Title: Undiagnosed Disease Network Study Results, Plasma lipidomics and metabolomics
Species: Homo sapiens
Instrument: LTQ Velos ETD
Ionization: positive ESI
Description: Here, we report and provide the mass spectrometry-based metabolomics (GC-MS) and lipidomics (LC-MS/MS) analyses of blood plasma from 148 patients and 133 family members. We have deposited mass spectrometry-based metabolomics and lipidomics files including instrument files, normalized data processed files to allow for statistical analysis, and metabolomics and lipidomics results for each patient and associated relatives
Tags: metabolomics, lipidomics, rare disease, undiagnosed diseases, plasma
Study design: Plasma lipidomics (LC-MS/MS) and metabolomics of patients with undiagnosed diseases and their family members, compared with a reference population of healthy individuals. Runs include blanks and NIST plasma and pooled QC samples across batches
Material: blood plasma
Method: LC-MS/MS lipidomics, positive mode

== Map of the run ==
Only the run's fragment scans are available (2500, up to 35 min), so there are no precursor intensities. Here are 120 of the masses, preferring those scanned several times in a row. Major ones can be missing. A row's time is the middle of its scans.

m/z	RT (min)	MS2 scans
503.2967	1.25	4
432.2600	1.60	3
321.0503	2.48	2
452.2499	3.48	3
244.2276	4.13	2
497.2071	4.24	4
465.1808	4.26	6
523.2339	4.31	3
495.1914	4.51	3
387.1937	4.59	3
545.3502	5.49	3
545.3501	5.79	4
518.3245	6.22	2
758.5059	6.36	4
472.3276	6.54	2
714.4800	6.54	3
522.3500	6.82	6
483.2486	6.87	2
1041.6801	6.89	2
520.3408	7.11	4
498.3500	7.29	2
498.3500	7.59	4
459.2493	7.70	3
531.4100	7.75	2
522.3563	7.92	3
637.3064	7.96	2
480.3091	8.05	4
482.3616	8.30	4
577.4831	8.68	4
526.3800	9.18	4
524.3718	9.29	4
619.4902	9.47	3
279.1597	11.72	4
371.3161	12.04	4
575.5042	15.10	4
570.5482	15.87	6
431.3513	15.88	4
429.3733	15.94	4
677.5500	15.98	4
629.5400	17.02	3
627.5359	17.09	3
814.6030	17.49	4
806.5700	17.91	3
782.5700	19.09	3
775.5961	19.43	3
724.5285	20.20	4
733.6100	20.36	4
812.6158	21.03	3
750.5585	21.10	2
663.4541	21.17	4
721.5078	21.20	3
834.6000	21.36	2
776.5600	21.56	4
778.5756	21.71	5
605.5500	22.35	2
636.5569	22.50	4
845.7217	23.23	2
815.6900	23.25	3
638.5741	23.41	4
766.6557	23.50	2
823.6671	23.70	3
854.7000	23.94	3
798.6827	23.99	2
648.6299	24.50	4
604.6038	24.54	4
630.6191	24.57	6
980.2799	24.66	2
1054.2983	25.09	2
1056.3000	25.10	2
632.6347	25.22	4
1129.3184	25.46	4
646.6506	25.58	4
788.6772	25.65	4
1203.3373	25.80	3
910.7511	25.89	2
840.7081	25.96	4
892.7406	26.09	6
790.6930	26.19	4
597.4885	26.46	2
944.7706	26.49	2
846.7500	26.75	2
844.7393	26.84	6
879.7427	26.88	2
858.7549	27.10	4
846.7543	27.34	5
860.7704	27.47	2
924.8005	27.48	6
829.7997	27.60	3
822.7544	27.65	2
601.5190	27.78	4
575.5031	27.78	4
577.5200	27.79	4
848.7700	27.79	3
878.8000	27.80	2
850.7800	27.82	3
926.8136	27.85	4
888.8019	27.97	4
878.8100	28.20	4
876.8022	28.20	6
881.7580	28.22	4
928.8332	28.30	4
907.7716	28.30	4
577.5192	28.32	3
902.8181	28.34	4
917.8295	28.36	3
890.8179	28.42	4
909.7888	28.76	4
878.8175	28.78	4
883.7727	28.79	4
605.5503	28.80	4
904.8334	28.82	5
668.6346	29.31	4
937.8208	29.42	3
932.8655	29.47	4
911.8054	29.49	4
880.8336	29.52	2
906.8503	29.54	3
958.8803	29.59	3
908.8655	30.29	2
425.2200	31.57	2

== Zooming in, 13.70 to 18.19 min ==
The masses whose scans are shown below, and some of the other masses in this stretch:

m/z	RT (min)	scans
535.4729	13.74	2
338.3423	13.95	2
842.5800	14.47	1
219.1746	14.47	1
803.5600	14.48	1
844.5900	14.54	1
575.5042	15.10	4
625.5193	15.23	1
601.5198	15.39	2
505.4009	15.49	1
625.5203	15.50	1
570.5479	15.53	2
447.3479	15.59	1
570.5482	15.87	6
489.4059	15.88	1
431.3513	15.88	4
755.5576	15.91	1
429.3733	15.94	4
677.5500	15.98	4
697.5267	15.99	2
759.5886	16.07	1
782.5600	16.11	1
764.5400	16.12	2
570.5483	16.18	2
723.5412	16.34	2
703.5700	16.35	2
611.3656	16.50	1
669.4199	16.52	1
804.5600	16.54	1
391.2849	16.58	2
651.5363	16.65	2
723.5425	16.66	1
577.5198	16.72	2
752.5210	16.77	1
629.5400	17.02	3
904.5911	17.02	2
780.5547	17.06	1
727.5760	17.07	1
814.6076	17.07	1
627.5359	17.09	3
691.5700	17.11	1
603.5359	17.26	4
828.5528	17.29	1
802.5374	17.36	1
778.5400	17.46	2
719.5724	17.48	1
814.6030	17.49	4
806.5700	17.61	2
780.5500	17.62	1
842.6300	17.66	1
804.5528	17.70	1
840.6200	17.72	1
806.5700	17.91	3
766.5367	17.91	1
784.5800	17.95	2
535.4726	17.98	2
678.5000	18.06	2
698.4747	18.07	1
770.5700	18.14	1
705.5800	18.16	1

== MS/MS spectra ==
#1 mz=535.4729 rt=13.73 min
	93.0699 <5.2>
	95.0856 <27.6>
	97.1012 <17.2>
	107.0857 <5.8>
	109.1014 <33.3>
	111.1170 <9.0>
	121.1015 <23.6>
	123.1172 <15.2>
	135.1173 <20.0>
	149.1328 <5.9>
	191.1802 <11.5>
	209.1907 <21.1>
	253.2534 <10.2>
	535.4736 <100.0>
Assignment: Ion formula C34H63O4+; adduct and structure open.
Assigned peaks: m/z 93.0699 C7H9+ | m/z 95.0856 C7H11+ | m/z 97.1012 C7H13+ | m/z 107.0857 C8H11+ | m/z 109.1014 C8H13+ | m/z 111.1170 C8H15+ | m/z 121.1015 C9H13+ | m/z 123.1172 C9H15+ | m/z 135.1173 C10H15+ | m/z 149.1328 C11H17+ | m/z 191.1802 C14H23+ | m/z 209.1907 C14H25O+ | m/z 253.2534 C17H33O+ | m/z 535.4736 C34H63O4+ (precursor)

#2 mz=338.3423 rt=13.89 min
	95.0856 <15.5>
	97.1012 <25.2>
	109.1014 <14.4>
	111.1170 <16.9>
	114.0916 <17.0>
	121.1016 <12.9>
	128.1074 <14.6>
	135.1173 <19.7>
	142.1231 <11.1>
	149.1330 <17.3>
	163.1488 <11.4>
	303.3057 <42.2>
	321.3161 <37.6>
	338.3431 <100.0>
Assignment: C22H44NO+; most likely C22H43NO as [M+H]+. No structure assigned. Class: Fatty Acyls.
Assigned peaks: m/z 95.0856 C7H11+ | m/z 97.1012 C7H13+ | m/z 109.1014 C8H13+ | m/z 111.1170 C8H15+ | m/z 114.0916 C6H12NO+ | m/z 121.1016 C9H13+ | m/z 128.1074 C7H14NO+ | m/z 135.1173 C10H15+ | m/z 142.1231 C8H16NO+ (loss of C14H28) | m/z 149.1330 C11H17+ | m/z 163.1488 C12H19+ | m/z 303.3057 C22H39+ (loss of H2O + NH3) | m/z 321.3161 C22H41O+ (loss of NH3) | m/z 338.3431 C22H44NO+ (precursor)

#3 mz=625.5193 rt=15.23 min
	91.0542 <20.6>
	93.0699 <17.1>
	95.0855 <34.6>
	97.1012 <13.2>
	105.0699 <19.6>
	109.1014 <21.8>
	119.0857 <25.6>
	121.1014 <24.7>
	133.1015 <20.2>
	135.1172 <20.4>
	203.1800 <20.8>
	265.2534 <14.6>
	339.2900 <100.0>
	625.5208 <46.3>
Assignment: C41H69O4+; most likely C41H70O5 as [M+H-H2O]+. No structure assigned.
Assigned peaks: m/z 91.0542 C7H7+ | m/z 93.0699 C7H9+ | m/z 95.0855 C7H11+ | m/z 97.1012 C7H13+ | m/z 105.0699 C8H9+ | m/z 109.1014 C8H13+ | m/z 119.0857 C9H11+ | m/z 121.1014 C9H13+ | m/z 133.1015 C10H13+ | m/z 135.1172 C10H15+ | m/z 203.1800 C15H23+ | m/z 265.2534 C18H33O+ | m/z 339.2900 C21H39O3+ | m/z 625.5208 C41H69O4+ (precursor)

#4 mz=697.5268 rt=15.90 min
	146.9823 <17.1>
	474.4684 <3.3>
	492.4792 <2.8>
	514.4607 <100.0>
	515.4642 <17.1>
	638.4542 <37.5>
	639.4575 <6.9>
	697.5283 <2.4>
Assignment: Lipid SM 32:1;O2 (C37H75N2O6P, [M+Na]+); chains and positions are not fixed.
Assigned peaks: m/z 146.9823 C2H5NaO4P+ | m/z 638.4542 C34H66NNaO6P+ (loss of C3H9N) | m/z 697.5283 C37H75N2NaO6P+ (precursor)

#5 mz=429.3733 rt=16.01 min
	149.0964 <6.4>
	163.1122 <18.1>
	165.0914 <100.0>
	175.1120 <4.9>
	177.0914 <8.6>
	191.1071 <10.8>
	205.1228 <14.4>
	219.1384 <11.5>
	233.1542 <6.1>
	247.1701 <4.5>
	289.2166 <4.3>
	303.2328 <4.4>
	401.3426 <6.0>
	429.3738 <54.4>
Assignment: Ion formula C29H49O2+; adduct and structure open. Class: Prenol lipids.
Assigned peaks: m/z 149.0964 C10H13O+ | m/z 163.1122 C11H15O+ | m/z 165.0914 C10H13O2+ | m/z 175.1120 C12H15O+ | m/z 177.0914 C11H13O2+ | m/z 191.1071 C12H15O2+ | m/z 205.1228 C13H17O2+ | m/z 219.1384 C14H19O2+ | m/z 233.1542 C15H21O2+ (loss of C14H28) | m/z 247.1701 C16H23O2+ (loss of C13H26) | m/z 289.2166 C19H29O2+ (loss of C10H20) | m/z 303.2328 C20H31O2+ (loss of C9H18) | m/z 401.3426 C27H45O2+ (loss of C2H4) | m/z 429.3738 C29H49O2+ (precursor)

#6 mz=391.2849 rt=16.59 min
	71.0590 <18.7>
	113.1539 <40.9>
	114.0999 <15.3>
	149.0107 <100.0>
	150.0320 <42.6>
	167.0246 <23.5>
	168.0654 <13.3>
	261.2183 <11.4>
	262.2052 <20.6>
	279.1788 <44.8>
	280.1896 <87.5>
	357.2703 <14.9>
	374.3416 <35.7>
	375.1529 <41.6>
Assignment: Ion formula C24H39O4+; adduct and structure open. This scan alone may not settle the call. Much of the strong signal is not assigned to this ion.

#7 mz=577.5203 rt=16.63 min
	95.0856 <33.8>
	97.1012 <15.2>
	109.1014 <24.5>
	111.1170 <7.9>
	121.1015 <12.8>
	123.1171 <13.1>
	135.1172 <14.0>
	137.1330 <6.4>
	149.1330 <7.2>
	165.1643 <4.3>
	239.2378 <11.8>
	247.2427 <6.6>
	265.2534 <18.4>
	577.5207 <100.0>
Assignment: Ion formula C37H69O4+; adduct and structure open. Class: Glycerolipids.
Assigned peaks: m/z 95.0856 C7H11+ | m/z 97.1012 C7H13+ | m/z 109.1014 C8H13+ | m/z 111.1170 C8H15+ | m/z 121.1015 C9H13+ | m/z 123.1171 C9H15+ | m/z 135.1172 C10H15+ | m/z 137.1330 C10H17+ | m/z 149.1330 C11H17+ | m/z 165.1643 C12H21+ | m/z 239.2378 C16H31O+ | m/z 247.2427 C18H31+ | m/z 265.2534 C18H33O+ | m/z 577.5207 C37H69O4+ (precursor)

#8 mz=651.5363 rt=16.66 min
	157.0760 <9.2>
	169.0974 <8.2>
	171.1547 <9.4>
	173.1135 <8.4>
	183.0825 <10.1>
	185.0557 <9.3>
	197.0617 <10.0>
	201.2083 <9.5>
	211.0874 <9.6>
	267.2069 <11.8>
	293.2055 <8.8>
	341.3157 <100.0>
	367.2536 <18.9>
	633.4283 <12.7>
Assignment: Ion formula C43H71O4+; adduct and structure open. This scan alone may not settle the call.

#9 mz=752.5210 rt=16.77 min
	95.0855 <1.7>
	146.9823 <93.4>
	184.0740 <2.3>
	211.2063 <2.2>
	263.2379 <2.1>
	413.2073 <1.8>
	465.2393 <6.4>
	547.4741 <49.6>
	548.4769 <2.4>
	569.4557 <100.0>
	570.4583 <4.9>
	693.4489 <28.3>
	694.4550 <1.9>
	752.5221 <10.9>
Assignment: C40H76NNaO8P+; most likely C40H76NO8P as [M+Na]+. No structure assigned. Class: Glycerophospholipids.
Assigned peaks: m/z 146.9823 C2H5NaO4P+ | m/z 465.2393 C23H39NaO6P+ | m/z 547.4741 C35H63O4+ | m/z 693.4489 C37H67NaO8P+ (loss of C3H9N) | m/z 752.5221 C40H76NNaO8P+ (precursor)

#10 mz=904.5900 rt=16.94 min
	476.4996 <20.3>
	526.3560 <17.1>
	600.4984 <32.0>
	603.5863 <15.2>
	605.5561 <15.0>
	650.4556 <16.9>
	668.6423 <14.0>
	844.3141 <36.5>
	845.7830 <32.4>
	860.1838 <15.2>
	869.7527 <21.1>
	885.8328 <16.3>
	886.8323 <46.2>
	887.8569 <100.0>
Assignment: Ion formula probably C47H87NO13P+. This scan alone may not settle the call.

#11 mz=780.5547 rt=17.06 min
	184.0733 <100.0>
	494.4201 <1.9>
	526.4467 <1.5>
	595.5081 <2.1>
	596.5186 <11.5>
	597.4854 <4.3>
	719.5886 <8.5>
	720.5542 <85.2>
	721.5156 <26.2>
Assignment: Lipid: PC 36:5 (C44H78NO8P, [M+H]+).
Assigned peaks: m/z 184.0733 C5H15NO4P+ | m/z 597.4854 C32H70O7P+ (loss of C12H9NO) | m/z 721.5156 C42H74O7P+ (loss of C2H5NO)

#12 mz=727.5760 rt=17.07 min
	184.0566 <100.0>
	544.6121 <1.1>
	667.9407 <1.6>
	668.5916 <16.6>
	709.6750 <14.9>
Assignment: Ion formula probably C41H80N2O6P+. This scan alone may not settle the call. Much of the strong signal is not assigned to this ion.

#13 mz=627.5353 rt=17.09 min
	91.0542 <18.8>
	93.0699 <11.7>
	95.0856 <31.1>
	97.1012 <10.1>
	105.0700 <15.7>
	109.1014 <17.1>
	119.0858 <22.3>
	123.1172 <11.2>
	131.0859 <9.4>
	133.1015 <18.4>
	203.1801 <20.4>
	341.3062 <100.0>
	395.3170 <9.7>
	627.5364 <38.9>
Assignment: Ion formula probably C41H71O4+.
Assigned peaks: m/z 91.0542 C7H7+ | m/z 93.0699 C7H9+ | m/z 95.0856 C7H11+ | m/z 97.1012 C7H13+ | m/z 105.0700 C8H9+ | m/z 109.1014 C8H13+ | m/z 119.0858 C9H11+ | m/z 123.1172 C9H15+ | m/z 131.0859 C10H11+ | m/z 133.1015 C10H13+ | m/z 203.1801 C15H23+ | m/z 341.3062 C21H41O3+ | m/z 395.3170 C24H43O4+ | m/z 627.5364 C41H71O4+ (precursor)

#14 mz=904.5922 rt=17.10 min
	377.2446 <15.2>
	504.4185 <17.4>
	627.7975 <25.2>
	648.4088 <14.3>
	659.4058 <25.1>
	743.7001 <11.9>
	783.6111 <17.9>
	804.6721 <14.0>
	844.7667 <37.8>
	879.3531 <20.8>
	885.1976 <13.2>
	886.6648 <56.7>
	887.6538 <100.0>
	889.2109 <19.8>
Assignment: Ion formula probably C47H87NO13P+.

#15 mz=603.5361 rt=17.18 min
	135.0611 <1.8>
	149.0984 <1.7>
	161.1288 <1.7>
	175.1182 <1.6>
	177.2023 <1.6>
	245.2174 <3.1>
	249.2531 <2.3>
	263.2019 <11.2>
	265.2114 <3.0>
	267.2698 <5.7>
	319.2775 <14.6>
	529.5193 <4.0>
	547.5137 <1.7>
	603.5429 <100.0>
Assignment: Small ions: 161.1288 C7H17N2O2+.

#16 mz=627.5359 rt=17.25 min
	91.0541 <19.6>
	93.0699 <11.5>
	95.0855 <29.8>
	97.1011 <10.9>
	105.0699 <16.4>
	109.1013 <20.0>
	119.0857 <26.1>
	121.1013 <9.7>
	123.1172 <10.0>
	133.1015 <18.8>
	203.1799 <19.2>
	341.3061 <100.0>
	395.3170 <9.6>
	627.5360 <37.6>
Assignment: Ion formula probably C41H71O4+.
Assigned peaks: m/z 91.0541 C7H7+ | m/z 93.0699 C7H9+ | m/z 95.0855 C7H11+ | m/z 97.1011 C7H13+ | m/z 105.0699 C8H9+ | m/z 109.1013 C8H13+ | m/z 119.0857 C9H11+ | m/z 121.1013 C9H13+ | m/z 123.1172 C9H15+ | m/z 133.1015 C10H13+ | m/z 203.1799 C15H23+ | m/z 341.3061 C21H41O3+ | m/z 395.3170 C24H43O4+ | m/z 627.5360 C41H71O4+ (precursor)

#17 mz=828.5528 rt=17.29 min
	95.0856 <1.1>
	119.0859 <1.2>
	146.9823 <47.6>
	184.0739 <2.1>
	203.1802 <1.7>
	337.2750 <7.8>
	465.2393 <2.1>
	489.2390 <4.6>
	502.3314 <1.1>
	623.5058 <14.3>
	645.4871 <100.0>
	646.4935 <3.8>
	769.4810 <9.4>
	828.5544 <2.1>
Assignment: C46H80NNaO8P+; most likely C46H80NO8P as [M+Na]+. No structure assigned. Class: Glycerophospholipids.
Assigned peaks: m/z 146.9823 C2H5NaO4P+ | m/z 337.2750 C21H37O3+ | m/z 623.5058 C41H67O4+ | m/z 769.4810 C43H71NaO8P+ (loss of C3H9N) | m/z 828.5544 C46H80NNaO8P+ (precursor)

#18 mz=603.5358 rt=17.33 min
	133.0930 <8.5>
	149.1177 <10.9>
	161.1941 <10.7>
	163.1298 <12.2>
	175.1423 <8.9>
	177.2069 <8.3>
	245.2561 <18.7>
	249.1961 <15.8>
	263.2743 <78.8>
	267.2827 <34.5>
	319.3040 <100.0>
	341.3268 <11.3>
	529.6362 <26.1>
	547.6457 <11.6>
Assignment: Ion formula probably C39H71O4+.

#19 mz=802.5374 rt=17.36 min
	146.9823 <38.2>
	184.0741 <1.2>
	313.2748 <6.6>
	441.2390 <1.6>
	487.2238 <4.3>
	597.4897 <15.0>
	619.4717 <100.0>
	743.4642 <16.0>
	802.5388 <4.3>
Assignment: C44H78NNaO8P+; most likely C44H78NO8P as [M+Na]+. No structure assigned. Class: Glycerophospholipids.
Assigned peaks: m/z 146.9823 C2H5NaO4P+ | m/z 313.2748 C19H37O3+ | m/z 487.2238 C25H37NaO6P+ | m/z 597.4897 C39H65O4+ | m/z 743.4642 C41H69NaO8P+ (loss of C3H9N) | m/z 802.5388 C44H78NNaO8P+ (precursor)

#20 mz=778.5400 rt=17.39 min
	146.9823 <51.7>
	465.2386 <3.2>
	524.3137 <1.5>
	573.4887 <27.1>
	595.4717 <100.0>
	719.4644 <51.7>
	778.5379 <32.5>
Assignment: Ion formula probably C42H78NNaO8P+. Class: Glycerophospholipids.
Assigned peaks: m/z 146.9823 C2H5NaO4P+ | m/z 719.4644 C39H69NaO8P+ (loss of C3H9N) | m/z 778.5379 C42H78NNaO8P+ (precursor)

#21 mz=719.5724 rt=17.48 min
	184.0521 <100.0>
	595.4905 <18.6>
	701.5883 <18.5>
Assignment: Likely the lipid SM 34:1;O3 (C39H79N2O7P, [M+H]+). This scan alone may not settle the call.

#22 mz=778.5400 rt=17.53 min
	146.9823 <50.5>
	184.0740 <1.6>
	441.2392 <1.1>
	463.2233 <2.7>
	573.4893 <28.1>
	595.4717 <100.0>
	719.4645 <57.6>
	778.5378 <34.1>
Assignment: Ion formula probably C42H78NNaO8P+. Class: Glycerophospholipids.
Assigned peaks: m/z 146.9823 C2H5NaO4P+ | m/z 573.4893 C37H65O4+ | m/z 719.4645 C39H69NaO8P+ (loss of C3H9N) | m/z 778.5378 C42H78NNaO8P+ (precursor)

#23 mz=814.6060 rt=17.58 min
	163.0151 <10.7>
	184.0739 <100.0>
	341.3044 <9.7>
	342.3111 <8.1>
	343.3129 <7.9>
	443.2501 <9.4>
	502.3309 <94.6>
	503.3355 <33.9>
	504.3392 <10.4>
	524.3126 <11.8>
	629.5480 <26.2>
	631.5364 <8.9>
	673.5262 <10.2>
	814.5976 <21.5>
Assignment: Not annotated.

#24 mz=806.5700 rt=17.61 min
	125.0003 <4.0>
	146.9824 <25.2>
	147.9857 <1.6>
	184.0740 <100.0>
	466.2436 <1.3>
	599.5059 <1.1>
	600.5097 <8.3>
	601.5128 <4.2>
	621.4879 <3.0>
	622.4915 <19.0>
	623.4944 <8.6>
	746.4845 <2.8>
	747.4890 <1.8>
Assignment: C46H81NO8P+; most likely C46H80NO8P as [M+H]+. No structure assigned.
Assigned peaks: m/z 125.0003 C2H6O4P+ | m/z 184.0740 C5H15NO4P+

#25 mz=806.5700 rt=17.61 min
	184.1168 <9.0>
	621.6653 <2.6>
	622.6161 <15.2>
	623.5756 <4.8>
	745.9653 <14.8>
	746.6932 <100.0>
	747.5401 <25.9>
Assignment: Ion formula probably C46H81NO8P+. Much of the strong signal is not assigned to this ion.

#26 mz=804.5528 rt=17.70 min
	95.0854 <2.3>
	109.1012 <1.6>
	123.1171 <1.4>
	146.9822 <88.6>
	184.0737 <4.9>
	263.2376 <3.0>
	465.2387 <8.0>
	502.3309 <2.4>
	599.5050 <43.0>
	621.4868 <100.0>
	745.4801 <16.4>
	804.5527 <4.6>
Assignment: C44H80NNaO8P+; most likely C44H80NO8P as [M+Na]+. No structure assigned. Class: Glycerophospholipids.
Assigned peaks: m/z 146.9822 C2H5NaO4P+ | m/z 465.2387 C23H39NaO6P+ | m/z 599.5050 C39H67O4+ | m/z 745.4801 C41H71NaO8P+ (loss of C3H9N) | m/z 804.5527 C44H80NNaO8P+ (precursor)

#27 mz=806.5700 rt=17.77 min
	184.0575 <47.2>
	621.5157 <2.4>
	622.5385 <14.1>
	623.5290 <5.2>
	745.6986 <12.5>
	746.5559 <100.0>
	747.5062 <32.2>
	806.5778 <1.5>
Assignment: Ion formula probably C46H81NO8P+.

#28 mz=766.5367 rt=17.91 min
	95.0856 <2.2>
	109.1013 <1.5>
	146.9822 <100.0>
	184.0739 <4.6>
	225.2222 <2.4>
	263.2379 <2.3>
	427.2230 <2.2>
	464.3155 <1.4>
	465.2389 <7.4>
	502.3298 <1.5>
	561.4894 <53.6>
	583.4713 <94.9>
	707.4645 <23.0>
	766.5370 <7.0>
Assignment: C41H78NNaO8P+; most likely C41H78NO8P as [M+Na]+. No structure assigned. Class: Glycerophospholipids.
Assigned peaks: m/z 146.9822 C2H5NaO4P+ | m/z 465.2389 C23H39NaO6P+ | m/z 561.4894 C36H65O4+ | m/z 707.4645 C38H69NaO8P+ (loss of C3H9N) | m/z 766.5370 C41H78NNaO8P+ (precursor)

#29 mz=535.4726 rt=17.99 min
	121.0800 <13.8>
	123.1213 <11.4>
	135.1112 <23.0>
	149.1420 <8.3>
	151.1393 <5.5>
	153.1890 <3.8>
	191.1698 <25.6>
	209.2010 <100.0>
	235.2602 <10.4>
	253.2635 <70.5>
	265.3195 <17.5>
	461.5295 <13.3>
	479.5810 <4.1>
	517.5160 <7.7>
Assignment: Ion formula C34H63O4+; adduct and structure open. This scan alone may not settle the call.

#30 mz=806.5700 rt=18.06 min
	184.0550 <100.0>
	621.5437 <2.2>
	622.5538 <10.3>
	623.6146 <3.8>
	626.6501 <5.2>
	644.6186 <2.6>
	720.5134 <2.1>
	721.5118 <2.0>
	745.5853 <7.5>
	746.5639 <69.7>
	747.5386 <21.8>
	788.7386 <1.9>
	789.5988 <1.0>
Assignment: Ion formula probably C46H81NO8P+. This scan alone may not settle the call.

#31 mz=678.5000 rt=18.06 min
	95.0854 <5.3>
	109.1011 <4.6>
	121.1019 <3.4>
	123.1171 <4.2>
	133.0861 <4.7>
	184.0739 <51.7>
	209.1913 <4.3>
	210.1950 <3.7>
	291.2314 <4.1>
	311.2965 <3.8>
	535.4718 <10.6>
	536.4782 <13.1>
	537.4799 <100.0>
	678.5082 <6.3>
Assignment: Precursor loses C2H8NO4P to 537.4799. Small ions: 95.0854 C7H11+.

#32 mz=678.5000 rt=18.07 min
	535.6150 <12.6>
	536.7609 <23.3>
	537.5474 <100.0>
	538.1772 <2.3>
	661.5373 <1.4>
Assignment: Likely inorganic or metal-containing ion. This scan alone may not settle the call.

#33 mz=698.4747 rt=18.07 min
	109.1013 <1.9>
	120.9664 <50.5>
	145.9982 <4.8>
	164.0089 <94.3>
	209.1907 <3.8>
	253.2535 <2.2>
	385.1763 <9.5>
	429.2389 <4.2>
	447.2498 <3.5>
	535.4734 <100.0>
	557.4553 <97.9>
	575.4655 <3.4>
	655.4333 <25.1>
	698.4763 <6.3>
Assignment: C36H70NNaO8P+; most likely C36H70NO8P as [M+Na]+. No structure assigned. Class: Glycerophospholipids.
Assigned peaks: m/z 145.9982 C2H6NNaO3P+ | m/z 164.0089 C2H8NNaO4P+ | m/z 385.1763 C17H31NaO6P+ | m/z 429.2389 C20H39NaO6P+ | m/z 535.4734 C34H63O4+ (loss of C2H7NNaO4P) | m/z 557.4553 C34H62NaO4+ (loss of C2H8NO4P) | m/z 655.4333 C34H65NaO8P+ (loss of C2H5N) | m/z 698.4763 C36H70NNaO8P+ (precursor)

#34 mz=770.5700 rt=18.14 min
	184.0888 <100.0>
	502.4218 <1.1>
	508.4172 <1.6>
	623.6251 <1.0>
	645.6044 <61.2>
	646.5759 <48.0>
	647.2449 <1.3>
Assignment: Ion formula probably C43H81NO8P+. This scan alone may not settle the call.

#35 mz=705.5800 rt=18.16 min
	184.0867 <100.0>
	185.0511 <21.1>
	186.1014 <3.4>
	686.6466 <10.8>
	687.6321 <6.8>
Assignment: Ion formula probably C40H82O7P+. This scan alone may not settle the call.

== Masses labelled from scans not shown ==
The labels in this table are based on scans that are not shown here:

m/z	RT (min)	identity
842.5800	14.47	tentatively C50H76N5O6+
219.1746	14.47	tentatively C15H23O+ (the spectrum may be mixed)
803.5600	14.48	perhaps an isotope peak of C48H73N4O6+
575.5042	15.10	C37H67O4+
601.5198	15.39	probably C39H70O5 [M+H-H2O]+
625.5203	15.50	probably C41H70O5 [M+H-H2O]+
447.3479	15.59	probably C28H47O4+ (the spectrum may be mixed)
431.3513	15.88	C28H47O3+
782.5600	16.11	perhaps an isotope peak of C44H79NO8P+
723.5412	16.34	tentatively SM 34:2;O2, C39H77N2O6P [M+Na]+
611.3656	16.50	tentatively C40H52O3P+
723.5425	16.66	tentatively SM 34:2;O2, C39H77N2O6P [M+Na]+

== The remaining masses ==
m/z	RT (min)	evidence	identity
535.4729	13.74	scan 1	C34H63O4+
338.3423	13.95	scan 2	probably C22H43NO [M+H]+
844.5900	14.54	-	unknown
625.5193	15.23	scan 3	probably C41H70O5 [M+H-H2O]+
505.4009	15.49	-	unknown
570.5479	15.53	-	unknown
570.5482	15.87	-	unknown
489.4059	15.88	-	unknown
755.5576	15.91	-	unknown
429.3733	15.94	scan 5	C29H49O2+
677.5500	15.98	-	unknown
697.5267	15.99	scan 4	SM 32:1;O2, C37H75N2O6P [M+Na]+
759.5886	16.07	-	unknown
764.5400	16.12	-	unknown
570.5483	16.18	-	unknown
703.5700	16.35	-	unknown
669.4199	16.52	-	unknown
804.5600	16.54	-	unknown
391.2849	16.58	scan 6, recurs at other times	probably C24H39O4+ (the spectrum may be mixed) (perhaps background, or a peak's tail)
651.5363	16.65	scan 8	probably C43H71O4+
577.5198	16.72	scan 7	C37H69O4+
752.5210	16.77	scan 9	probably C40H76NO8P [M+Na]+
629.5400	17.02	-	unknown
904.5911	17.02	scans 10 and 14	tentatively C47H87NO13P+
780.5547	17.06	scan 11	PC 36:5, C44H78NO8P [M+H]+
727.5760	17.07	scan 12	tentatively C41H80N2O6P+ (the spectrum may be mixed)
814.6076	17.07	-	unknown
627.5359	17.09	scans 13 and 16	tentatively C41H71O4+
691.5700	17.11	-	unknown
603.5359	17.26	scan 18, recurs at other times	tentatively C39H71O4+ (perhaps background, or a peak's tail)
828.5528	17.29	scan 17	probably C46H80NO8P [M+Na]+
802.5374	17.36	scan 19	probably C44H78NO8P [M+Na]+
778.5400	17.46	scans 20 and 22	tentatively C42H78NNaO8P+
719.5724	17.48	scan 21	likely SM 34:1;O3, C39H79N2O7P [M+H]+
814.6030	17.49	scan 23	unknown
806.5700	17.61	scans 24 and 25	probably C46H80NO8P [M+H]+
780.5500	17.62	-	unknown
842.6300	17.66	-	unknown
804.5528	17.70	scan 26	probably C44H80NO8P [M+Na]+
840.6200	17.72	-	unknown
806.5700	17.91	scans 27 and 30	tentatively C46H81NO8P+
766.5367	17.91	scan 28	probably C41H78NO8P [M+Na]+
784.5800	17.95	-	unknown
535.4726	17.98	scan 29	probably C34H63O4+
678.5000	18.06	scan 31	unknown
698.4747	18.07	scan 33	probably C36H70NO8P [M+Na]+
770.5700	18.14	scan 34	tentatively C43H81NO8P+
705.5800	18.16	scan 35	tentatively C40H82O7P+